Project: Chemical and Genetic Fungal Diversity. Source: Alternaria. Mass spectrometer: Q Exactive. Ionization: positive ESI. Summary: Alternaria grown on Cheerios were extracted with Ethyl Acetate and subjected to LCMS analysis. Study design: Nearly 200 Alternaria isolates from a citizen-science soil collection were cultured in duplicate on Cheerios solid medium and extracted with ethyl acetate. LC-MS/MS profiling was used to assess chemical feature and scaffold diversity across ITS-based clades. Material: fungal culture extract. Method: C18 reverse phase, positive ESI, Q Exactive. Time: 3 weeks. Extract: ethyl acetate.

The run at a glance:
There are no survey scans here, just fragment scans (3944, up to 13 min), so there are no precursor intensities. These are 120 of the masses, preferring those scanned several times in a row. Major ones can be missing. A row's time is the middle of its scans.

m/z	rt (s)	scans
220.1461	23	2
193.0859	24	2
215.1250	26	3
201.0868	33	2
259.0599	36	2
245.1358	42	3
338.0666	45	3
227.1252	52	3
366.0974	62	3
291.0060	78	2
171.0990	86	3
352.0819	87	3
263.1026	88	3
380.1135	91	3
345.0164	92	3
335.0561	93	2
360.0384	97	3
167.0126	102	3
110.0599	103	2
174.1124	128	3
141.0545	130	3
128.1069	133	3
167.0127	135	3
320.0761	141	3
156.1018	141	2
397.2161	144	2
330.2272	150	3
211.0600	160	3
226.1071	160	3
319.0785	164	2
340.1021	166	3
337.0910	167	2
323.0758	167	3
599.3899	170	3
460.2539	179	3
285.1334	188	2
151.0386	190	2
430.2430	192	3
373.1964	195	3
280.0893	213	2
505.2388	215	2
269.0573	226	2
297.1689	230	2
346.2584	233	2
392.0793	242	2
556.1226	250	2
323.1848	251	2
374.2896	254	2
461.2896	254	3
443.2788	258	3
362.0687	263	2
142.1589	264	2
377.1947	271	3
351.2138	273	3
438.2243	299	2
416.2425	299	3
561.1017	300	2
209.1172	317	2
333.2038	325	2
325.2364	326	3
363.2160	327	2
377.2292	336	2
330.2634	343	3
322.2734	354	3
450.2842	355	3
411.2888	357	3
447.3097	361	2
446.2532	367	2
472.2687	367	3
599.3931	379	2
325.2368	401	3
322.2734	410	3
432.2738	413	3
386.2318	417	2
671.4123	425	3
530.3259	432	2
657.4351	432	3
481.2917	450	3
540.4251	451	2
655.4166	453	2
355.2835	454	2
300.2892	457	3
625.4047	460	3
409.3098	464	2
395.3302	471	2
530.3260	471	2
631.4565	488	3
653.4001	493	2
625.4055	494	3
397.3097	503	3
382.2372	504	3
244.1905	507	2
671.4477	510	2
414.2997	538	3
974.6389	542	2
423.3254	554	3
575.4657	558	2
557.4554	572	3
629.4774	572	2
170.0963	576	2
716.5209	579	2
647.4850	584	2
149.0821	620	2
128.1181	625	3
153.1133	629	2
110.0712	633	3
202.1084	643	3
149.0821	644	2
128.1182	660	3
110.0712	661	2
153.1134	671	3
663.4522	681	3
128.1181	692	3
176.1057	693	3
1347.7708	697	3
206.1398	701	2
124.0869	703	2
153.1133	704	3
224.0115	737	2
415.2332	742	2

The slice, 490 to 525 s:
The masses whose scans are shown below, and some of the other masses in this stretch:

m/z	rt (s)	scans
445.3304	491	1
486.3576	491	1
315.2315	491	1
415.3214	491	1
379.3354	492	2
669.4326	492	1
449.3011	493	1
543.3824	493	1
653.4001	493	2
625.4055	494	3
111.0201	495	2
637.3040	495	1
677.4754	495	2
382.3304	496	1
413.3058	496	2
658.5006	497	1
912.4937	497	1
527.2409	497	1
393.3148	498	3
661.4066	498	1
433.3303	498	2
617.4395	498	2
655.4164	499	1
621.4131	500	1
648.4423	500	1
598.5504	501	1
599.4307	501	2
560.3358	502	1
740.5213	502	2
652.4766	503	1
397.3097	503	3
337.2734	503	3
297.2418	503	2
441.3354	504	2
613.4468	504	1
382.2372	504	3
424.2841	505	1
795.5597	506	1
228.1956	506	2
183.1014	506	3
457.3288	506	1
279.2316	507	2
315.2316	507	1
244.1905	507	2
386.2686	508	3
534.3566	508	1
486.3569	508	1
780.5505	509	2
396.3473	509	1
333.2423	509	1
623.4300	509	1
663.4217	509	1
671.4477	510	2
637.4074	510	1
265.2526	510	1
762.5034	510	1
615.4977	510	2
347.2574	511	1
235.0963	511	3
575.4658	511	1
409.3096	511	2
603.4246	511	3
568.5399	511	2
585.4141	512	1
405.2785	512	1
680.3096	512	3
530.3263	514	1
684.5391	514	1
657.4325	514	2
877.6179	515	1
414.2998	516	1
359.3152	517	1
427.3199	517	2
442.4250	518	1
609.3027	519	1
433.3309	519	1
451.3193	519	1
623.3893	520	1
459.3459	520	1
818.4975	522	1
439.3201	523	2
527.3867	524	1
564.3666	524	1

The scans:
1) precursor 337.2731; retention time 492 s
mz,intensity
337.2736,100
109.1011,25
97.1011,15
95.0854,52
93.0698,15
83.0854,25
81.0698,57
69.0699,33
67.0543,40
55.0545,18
Tentatively the lipid MG 18:2 (C21H38O4, [M+H-H2O]+).
Fragment ions: 55.0545 C4H7+ | 67.0543 C5H7+ | 69.0699 C5H9+ | 81.0698 C6H9+ | 83.0854 C6H11+ | 93.0698 C7H9+ | 95.0854 C7H11+ | 97.1011 C7H13+ | 109.1011 C8H13+ | 337.2736 precursor

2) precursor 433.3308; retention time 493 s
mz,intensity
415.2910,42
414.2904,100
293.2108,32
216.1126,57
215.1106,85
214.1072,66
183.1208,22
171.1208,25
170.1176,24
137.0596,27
Tentative composition C27H45O4+. Another ion of the same compound would help confirm this. Much of the strong signal is not assigned to this ion.

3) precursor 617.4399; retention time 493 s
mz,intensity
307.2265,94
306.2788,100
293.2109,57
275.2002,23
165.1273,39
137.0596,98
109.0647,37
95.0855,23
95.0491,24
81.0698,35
Likely formula C37H60O7 ([M+H]+, ion C37H61O7+).
Fragment ions: 81.0698 C6H9+ | 95.0491 C6H7O+ | 95.0855 C7H11+ | 109.0647 C7H9O+ | 137.0596 C8H9O2+ | 165.1273 C11H17O+ | 275.2002 C18H27O2+ | 293.2109 C18H29O3+ | 307.2265 C19H31O3+

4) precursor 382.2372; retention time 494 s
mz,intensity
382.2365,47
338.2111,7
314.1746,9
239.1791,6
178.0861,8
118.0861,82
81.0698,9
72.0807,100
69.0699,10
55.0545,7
The ion is C24H32NO3+. A better scan would help confirm this.
Fragment ions: 55.0545 C4H7+ | 69.0699 C5H9+ | 72.0807 C4H10N+ | 81.0698 C6H9+ | 118.0861 C5H12NO2+ | 178.0861 C10H12NO2+ | 239.1791 C18H23+ (loss of C6H9NO3) | 314.1746 C19H24NO3+ (loss of C5H8) | 338.2111 C22H28NO2+ (loss of C2H4O) | 382.2365 precursor

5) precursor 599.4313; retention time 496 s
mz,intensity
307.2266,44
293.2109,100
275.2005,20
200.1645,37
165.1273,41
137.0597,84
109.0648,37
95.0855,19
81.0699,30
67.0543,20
Tentative composition C37H59O6+. Another ion of the same compound would help confirm this.
Fragment ions: 67.0543 C5H7+ | 81.0699 C6H9+ | 95.0855 C7H11+ | 109.0648 C7H9O+ | 137.0597 C8H9O2+ | 165.1273 C11H17O+ | 275.2005 C18H27O2+ | 293.2109 C18H29O3+ | 307.2266 C19H31O3+

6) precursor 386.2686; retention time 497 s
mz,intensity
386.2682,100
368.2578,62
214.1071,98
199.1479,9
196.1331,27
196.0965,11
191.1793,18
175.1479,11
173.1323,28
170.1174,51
Likely formula C24H35NO3 ([M+H]+, ion C24H36NO3+).
Fragment ions: 170.1174 C9H16NO2+ | 173.1323 C13H17+ | 175.1479 C13H19+ | 191.1793 C14H23+ (loss of C10H13NO3) | 196.0965 C10H14NO3+ (loss of C14H22) | 196.1331 C11H18NO2+ (loss of C13H18O) | 199.1479 C15H19+ (loss of C9H17NO3) | 368.2578 C24H34NO2+ (loss of H2O) | 386.2682 precursor

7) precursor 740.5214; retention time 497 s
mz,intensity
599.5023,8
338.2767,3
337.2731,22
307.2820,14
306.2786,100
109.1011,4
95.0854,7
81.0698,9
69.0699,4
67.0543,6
Likely formula C41H74NO8P ([M+H]+, ion C41H75NO8P+). Class: Glycerophospholipids.
Fragment ions: 67.0543 C5H7+ | 69.0699 C5H9+ | 81.0698 C6H9+ | 95.0854 C7H11+ | 306.2786 C20H36NO+ | 337.2731 C21H37O3+ | 599.5023 C39H67O4+ (loss of C2H8NO4P)

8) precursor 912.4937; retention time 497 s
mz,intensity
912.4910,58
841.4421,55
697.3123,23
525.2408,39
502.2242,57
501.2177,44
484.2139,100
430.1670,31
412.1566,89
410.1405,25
Unknown.

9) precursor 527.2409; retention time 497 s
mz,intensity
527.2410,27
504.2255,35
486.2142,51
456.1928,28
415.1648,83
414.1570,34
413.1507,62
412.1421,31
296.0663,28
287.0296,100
Formula candidates: C25H39N2O8S+, score 0.09.

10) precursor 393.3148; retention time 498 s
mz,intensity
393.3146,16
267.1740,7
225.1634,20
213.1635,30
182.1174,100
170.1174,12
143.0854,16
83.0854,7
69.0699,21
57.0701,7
Tentative composition C28H41O+. A better scan would help confirm this. Much of the strong signal is not assigned to this ion.

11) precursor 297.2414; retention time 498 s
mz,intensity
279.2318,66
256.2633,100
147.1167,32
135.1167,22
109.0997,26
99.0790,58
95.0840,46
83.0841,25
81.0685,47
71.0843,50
The ion is C18H33O3+. May be an in-source fragment.

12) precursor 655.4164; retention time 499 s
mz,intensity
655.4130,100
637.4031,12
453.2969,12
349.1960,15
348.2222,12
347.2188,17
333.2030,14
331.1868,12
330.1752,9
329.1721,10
No annotation.

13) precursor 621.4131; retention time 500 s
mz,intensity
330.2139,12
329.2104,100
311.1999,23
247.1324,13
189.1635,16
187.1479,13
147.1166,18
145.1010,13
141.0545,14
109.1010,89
Low-mass fragments fit 147.1166 C11H15+, 145.1010 C11H13+, 141.0545 C7H9O3+, 109.1010 C8H13+. Formula candidates: C39H57O6+, score 0.39.

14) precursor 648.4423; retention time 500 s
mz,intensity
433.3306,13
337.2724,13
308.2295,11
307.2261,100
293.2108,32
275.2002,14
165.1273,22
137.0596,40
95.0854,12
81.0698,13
Low-mass fragments fit 165.1273 C11H17O+, 137.0596 C8H9O2+, 95.0854 C7H11+, 81.0698 C6H9+.

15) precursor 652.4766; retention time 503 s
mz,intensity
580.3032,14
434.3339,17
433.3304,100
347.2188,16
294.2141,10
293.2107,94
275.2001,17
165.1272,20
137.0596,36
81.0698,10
Likely formula C37H62O8 ([M+NH4]+, ion C37H66NO8+). Another ion of the same compound would help confirm this.
Fragment ions: 81.0698 C6H9+ | 137.0596 C8H9O2+ | 165.1272 C11H17O+ | 275.2001 C18H27O2+ | 293.2107 C18H29O3+ | 433.3304 C27H45O4+

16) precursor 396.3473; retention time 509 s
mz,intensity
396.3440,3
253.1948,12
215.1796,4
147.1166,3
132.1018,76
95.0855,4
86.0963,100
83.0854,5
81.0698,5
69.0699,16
Likely formula C24H45NO3 ([M+H]+, ion C24H46NO3+). Class: Carboxylic acids and derivatives.
Fragment ions: 69.0699 C5H9+ | 81.0698 C6H9+ | 83.0854 C6H11+ | 86.0963 C5H12N+ | 95.0855 C7H11+ | 132.1018 C6H14NO2+ | 396.3440 precursor

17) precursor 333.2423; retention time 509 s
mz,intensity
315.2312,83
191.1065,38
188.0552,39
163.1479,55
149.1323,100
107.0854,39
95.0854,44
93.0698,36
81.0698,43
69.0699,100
Likely formula C21H32O3 ([M+H]+, ion C21H33O3+). Class: Prenol lipids.
Candidates for C21H32O3 [M+H]+, with the chance of each: Demethylincisterol A3, CC(C)C(C)C=CC(C)C1CCC2C3=CC(=O)OC3(O)CCC21C 0.33 | Camphosterol A, CC(C=CC(C)C1CCC2C3=CC(=O)OC3CCC21C)C(C)CO 0.12 | Fusariumin C, CCC(C)C(C)C=CC(C)C1CCC2=C(C(=O)O)C(=O)CCC21C 0.05 | Fusosteride A, CC(C)C(C)C=CC(C)C1CCC2=C(CC(=O)O)C(=O)CCC21C 0.05 | something else 0.45
Fragment ions: 69.0699 C5H9+ | 81.0698 C6H9+ | 93.0698 C7H9+ | 95.0854 C7H11+ | 107.0854 C8H11+ | 149.1323 C11H17+ (loss of C10H16O3) | 163.1479 C12H19+ (loss of C9H14O3) | 191.1065 C12H15O2+ (loss of C9H18O) | 315.2312 C21H31O2+ (loss of H2O)

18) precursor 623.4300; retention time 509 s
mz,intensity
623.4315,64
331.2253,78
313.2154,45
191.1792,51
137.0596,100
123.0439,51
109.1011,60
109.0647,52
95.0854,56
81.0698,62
Tentative composition C39H59O6+.
Fragment ions: 81.0698 C6H9+ | 95.0854 C7H11+ | 109.0647 C7H9O+ | 109.1011 C8H13+ | 123.0439 C7H7O2+ | 137.0596 C8H9O2+ | 191.1792 C14H23+ | 313.2154 C21H29O2+ | 331.2253 C21H31O3+ | 623.4315 precursor

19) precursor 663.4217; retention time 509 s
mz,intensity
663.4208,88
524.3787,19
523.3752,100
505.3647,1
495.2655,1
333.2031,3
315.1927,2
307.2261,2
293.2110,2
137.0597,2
Not annotated.

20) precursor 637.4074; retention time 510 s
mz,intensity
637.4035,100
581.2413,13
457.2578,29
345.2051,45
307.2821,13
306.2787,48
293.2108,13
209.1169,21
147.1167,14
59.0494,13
Low-mass fragments fit 147.1167 C11H15+, 59.0494 C3H7O+.

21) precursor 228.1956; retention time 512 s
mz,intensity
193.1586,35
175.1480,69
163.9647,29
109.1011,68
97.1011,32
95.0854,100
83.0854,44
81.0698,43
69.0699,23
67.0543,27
The ion is C13H26NO2+. Class: Fatty Acyls.
Fragment ions: 67.0543 C5H7+ (loss of C8H19NO2) | 69.0699 C5H9+ (loss of C8H17NO2) | 81.0698 C6H9+ (loss of C7H17NO2) | 83.0854 C6H11+ (loss of C7H15NO2) | 95.0854 C7H11+ (loss of C6H15NO2) | 97.1011 C7H13+ (loss of C6H13NO2) | 109.1011 C8H13+ (loss of C5H13NO2) | 175.1480 C13H19+ (loss of 2 H2O + NH3) | 193.1586 C13H21O+ (loss of H2O + NH3)

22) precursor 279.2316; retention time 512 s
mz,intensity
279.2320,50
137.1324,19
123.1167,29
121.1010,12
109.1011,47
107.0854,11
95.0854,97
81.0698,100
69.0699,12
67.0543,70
The ion is C18H31O2+. Class: Fatty Acyls.
Fragment ions: 67.0543 C5H7+ | 69.0699 C5H9+ | 81.0698 C6H9+ (loss of C12H22O2) | 95.0854 C7H11+ (loss of C11H20O2) | 107.0854 C8H11+ (loss of C10H20O2) | 109.1011 C8H13+ (loss of C10H18O2) | 123.1167 C9H15+ (loss of C9H16O2) | 137.1324 C10H17+ (loss of C8H14O2) | 279.2320 precursor

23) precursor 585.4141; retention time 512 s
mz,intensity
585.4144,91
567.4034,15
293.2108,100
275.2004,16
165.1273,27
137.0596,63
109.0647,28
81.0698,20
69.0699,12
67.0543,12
The ion is C36H57O6+.
Fragment ions: 67.0543 C5H7+ | 69.0699 C5H9+ | 81.0698 C6H9+ | 109.0647 C7H9O+ | 137.0596 C8H9O2+ | 165.1273 C11H17O+ | 275.2004 C18H27O2+ | 293.2108 C18H29O3+ | 567.4034 C36H55O5+ (loss of H2O) | 585.4144 precursor

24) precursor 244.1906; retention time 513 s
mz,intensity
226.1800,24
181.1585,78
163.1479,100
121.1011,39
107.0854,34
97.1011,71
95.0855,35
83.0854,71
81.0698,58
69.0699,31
Level 3: related to the [M+H]+ ion of Brassylic acid, O=C(O)CCCCCCCCCCCC(=O)O, with +HN -O (-0.9840 Da). (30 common, 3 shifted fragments) Formula C13H25NO3, [M+H]+. Reads as O replaced by NH (such as acid to amide). Treat the relationship as a lead only.
Fragment ions: 69.0699 C5H9+ (loss of C8H17NO3) | 81.0698 C6H9+ (loss of C7H17NO3) | 83.0854 C6H11+ (loss of C7H15NO3) | 95.0855 C7H11+ (loss of C6H15NO3) | 97.1011 C7H13+ (loss of C6H13NO3) | 107.0854 C8H11+ | 163.1479 C12H19+ | 181.1585 C12H21O+ (loss of CH5NO2) | 226.1800 C13H24NO2+ (loss of H2O)

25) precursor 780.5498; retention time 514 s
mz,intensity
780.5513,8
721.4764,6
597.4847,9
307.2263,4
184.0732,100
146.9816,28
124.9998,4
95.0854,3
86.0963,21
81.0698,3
Likely the lipid PC 36:5 (C44H78NO8P, [M+H]+).
Fragment ions: 86.0963 C5H12N+ | 184.0732 C5H15NO4P+ | 597.4847 C32H70O7P+ (loss of C12H9NO) | 780.5513 precursor

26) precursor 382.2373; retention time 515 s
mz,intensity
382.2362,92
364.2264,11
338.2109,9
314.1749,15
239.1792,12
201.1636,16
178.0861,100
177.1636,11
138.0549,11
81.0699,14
The ion is C24H32NO3+.
Fragment ions: 81.0699 C6H9+ | 138.0549 C7H8NO2+ | 177.1636 C13H21+ | 178.0861 C10H12NO2+ | 201.1636 C15H21+ (loss of C9H11NO3) | 239.1792 C18H23+ (loss of C6H9NO3) | 314.1749 C19H24NO3+ (loss of C5H8) | 338.2109 C22H28NO2+ (loss of C2H4O) | 364.2264 C24H30NO2+ (loss of H2O) | 382.2362 precursor

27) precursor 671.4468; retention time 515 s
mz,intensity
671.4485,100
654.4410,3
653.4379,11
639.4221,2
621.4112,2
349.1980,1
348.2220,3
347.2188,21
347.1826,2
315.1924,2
The ion is C38H64NaO8+.
Fragment ions: 315.1924 C18H28NaO3+ | 347.1826 C18H28NaO5+ | 347.2188 C19H32NaO4+ | 349.1980 C18H30NaO5+ | 639.4221 C37H60NaO7+ (loss of CH4O) | 653.4379 C38H62NaO7+ (loss of H2O) | 671.4485 precursor

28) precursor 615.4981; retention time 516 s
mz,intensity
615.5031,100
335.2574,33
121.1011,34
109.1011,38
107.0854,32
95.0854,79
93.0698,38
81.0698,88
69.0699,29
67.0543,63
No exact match. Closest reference: DG 36:6 ([M+H]+ 613.4827), shifted by +2.0157 (+H2). 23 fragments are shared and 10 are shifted. Likely C39H66O5, observed as [M+H]+. Likely change: two more hydrogens (a reduced form). The scaffold is a hypothesis.
Fragment ions: 67.0543 C5H7+ | 69.0699 C5H9+ | 81.0698 C6H9+ | 93.0698 C7H9+ | 95.0854 C7H11+ | 107.0854 C8H11+ | 109.1011 C8H13+ | 335.2574 C21H35O3+ | 615.5031 precursor

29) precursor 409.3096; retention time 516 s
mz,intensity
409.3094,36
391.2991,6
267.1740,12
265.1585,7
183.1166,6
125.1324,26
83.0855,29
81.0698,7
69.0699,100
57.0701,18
The ion is C28H41O2+.
Fragment ions: 57.0701 C4H9+ | 69.0699 C5H9+ | 81.0698 C6H9+ | 83.0855 C6H11+ | 125.1324 C9H17+ | 183.1166 C14H15+ | 265.1585 C19H21O+ (loss of C9H20O) | 267.1740 C19H23O+ (loss of C9H18O) | 391.2991 C28H39O+ (loss of H2O) | 409.3094 precursor

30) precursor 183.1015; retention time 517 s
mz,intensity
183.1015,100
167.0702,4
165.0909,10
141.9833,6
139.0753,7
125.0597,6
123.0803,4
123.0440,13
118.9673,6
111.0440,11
The ion is C10H15O3+.
Fragment ions: 111.0440 C6H7O2+ (loss of C4H8O) | 123.0440 C7H7O2+ (loss of C3H8O) | 123.0803 C8H11O+ (loss of C2H4O2) | 125.0597 C7H9O2+ (loss of C3H6O) | 139.0753 C8H11O2+ (loss of C2H4O) | 165.0909 C10H13O2+ (loss of H2O) | 167.0702 C9H11O3+ (loss of CH4) | 183.1015 precursor

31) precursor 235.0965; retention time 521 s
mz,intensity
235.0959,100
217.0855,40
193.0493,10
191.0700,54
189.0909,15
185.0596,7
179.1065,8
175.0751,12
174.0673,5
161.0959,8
Likely formula C13H14O4 ([M+H]+, ion C13H15O4+).
Fragment ions: 161.0959 C11H13O+ (loss of C2H2O3) | 175.0751 C11H11O2+ (loss of C2H4O2) | 179.1065 C11H15O2+ (loss of C2O2) | 185.0596 C12H9O2+ | 189.0909 C12H13O2+ (loss of CH2O2) | 191.0700 C11H11O3+ (loss of C2H4O) | 193.0493 C10H9O4+ (loss of C3H6) | 217.0855 C13H13O3+ (loss of H2O) | 235.0959 precursor

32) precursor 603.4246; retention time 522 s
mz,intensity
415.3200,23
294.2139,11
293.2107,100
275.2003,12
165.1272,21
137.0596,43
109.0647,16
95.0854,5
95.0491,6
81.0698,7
Tentative composition C36H59O7+.
Fragment ions: 81.0698 C6H9+ | 95.0491 C6H7O+ | 95.0854 C7H11+ | 109.0647 C7H9O+ | 137.0596 C8H9O2+ | 165.1272 C11H17O+ | 275.2003 C18H27O2+ | 293.2107 C18H29O3+ | 415.3200 C27H43O3+ (loss of C9H16O4)

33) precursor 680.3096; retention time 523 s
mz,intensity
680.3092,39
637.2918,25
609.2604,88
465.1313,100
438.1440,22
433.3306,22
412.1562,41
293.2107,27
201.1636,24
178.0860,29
Formula candidates: C30H50NO16+, score 0.17.

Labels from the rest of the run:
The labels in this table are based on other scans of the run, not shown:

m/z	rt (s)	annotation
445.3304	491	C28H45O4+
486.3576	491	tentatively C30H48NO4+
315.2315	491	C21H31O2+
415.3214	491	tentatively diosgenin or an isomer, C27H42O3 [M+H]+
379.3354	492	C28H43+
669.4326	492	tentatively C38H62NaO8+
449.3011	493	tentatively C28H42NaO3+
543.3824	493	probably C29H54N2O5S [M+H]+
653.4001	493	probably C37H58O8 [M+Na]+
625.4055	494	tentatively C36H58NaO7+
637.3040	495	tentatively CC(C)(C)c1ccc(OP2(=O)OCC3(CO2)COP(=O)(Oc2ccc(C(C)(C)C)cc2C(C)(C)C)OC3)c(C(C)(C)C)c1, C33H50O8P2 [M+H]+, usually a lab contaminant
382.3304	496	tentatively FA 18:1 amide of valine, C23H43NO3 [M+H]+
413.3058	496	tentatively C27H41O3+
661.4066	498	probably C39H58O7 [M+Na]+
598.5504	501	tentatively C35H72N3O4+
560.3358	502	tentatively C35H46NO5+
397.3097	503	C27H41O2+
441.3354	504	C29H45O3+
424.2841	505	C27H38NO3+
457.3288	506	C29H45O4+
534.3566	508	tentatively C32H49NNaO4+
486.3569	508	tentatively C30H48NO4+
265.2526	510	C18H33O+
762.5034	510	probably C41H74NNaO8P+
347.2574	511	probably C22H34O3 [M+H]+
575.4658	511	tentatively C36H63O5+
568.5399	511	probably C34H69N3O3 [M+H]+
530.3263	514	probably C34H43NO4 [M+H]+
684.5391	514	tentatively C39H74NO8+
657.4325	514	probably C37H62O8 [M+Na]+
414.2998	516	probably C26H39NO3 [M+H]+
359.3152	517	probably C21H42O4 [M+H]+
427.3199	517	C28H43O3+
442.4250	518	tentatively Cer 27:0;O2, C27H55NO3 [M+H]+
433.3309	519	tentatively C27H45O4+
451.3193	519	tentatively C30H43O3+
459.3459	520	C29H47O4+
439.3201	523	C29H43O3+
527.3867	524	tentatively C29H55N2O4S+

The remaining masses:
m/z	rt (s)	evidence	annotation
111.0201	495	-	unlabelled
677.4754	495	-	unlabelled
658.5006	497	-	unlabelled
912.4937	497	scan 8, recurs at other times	unlabelled (perhaps background, or a peak's tail)
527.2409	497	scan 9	unlabelled
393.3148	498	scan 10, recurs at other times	tentatively C28H41O+ (the spectrum may be mixed) (perhaps background, or a peak's tail)
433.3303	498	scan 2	tentatively C27H45O4+ (the spectrum may be mixed)
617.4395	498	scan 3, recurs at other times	probably C37H60O7 [M+H]+ (perhaps background, or a peak's tail)
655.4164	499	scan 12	unlabelled
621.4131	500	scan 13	unlabelled
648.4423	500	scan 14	unlabelled
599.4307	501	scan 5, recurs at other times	tentatively C37H59O6+ (perhaps background, or a peak's tail)
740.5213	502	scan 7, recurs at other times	probably C41H74NO8P [M+H]+ (perhaps background, or a peak's tail)
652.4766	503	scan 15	probably C37H62O8 [M+NH4]+
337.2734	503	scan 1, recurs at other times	tentatively MG 18:2, C21H38O4 [M+H-H2O]+ (perhaps background, or a peak's tail)
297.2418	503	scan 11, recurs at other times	probably C18H33O3+ (perhaps background, or a peak's tail)
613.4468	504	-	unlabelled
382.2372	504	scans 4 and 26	probably C24H32NO3+
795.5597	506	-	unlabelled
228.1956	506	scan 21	C13H26NO2+
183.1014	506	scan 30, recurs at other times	C10H15O3+ (perhaps background, or a peak's tail)
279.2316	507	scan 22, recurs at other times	C18H31O2+ (perhaps background, or a peak's tail)
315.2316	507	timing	probably [M+H-H2O]+ of the molecule that gives 333.2423 (C21H32O3)
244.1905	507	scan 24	probably C13H25NO3 [M+H]+
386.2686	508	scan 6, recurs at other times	probably C24H35NO3 [M+H]+ (perhaps background, or a peak's tail)
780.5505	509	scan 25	likely PC 36:5, C44H78NO8P [M+H]+
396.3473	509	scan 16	probably C24H45NO3 [M+H]+
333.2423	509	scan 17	probably C21H32O3 [M+H]+
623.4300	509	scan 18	tentatively C39H59O6+
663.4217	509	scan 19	unlabelled
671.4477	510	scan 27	C38H64NaO8+
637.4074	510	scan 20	unlabelled
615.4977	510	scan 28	probably C39H66O5 [M+H]+
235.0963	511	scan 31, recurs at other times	probably C13H14O4 [M+H]+ (perhaps background, or a peak's tail)
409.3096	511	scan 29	C28H41O2+
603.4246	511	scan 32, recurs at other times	tentatively C36H59O7+ (perhaps background, or a peak's tail)
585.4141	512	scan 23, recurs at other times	C36H57O6+ (perhaps background, or a peak's tail)
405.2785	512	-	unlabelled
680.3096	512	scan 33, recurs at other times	unlabelled (perhaps background, or a peak's tail)
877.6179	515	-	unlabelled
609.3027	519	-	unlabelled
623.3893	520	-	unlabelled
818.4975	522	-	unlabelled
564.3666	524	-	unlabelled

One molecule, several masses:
- At 509 s, 2 masses probably come from one molecule, C21H32O3: 333.2423 [M+H]+ and 315.2316 [M+H-H2O]+.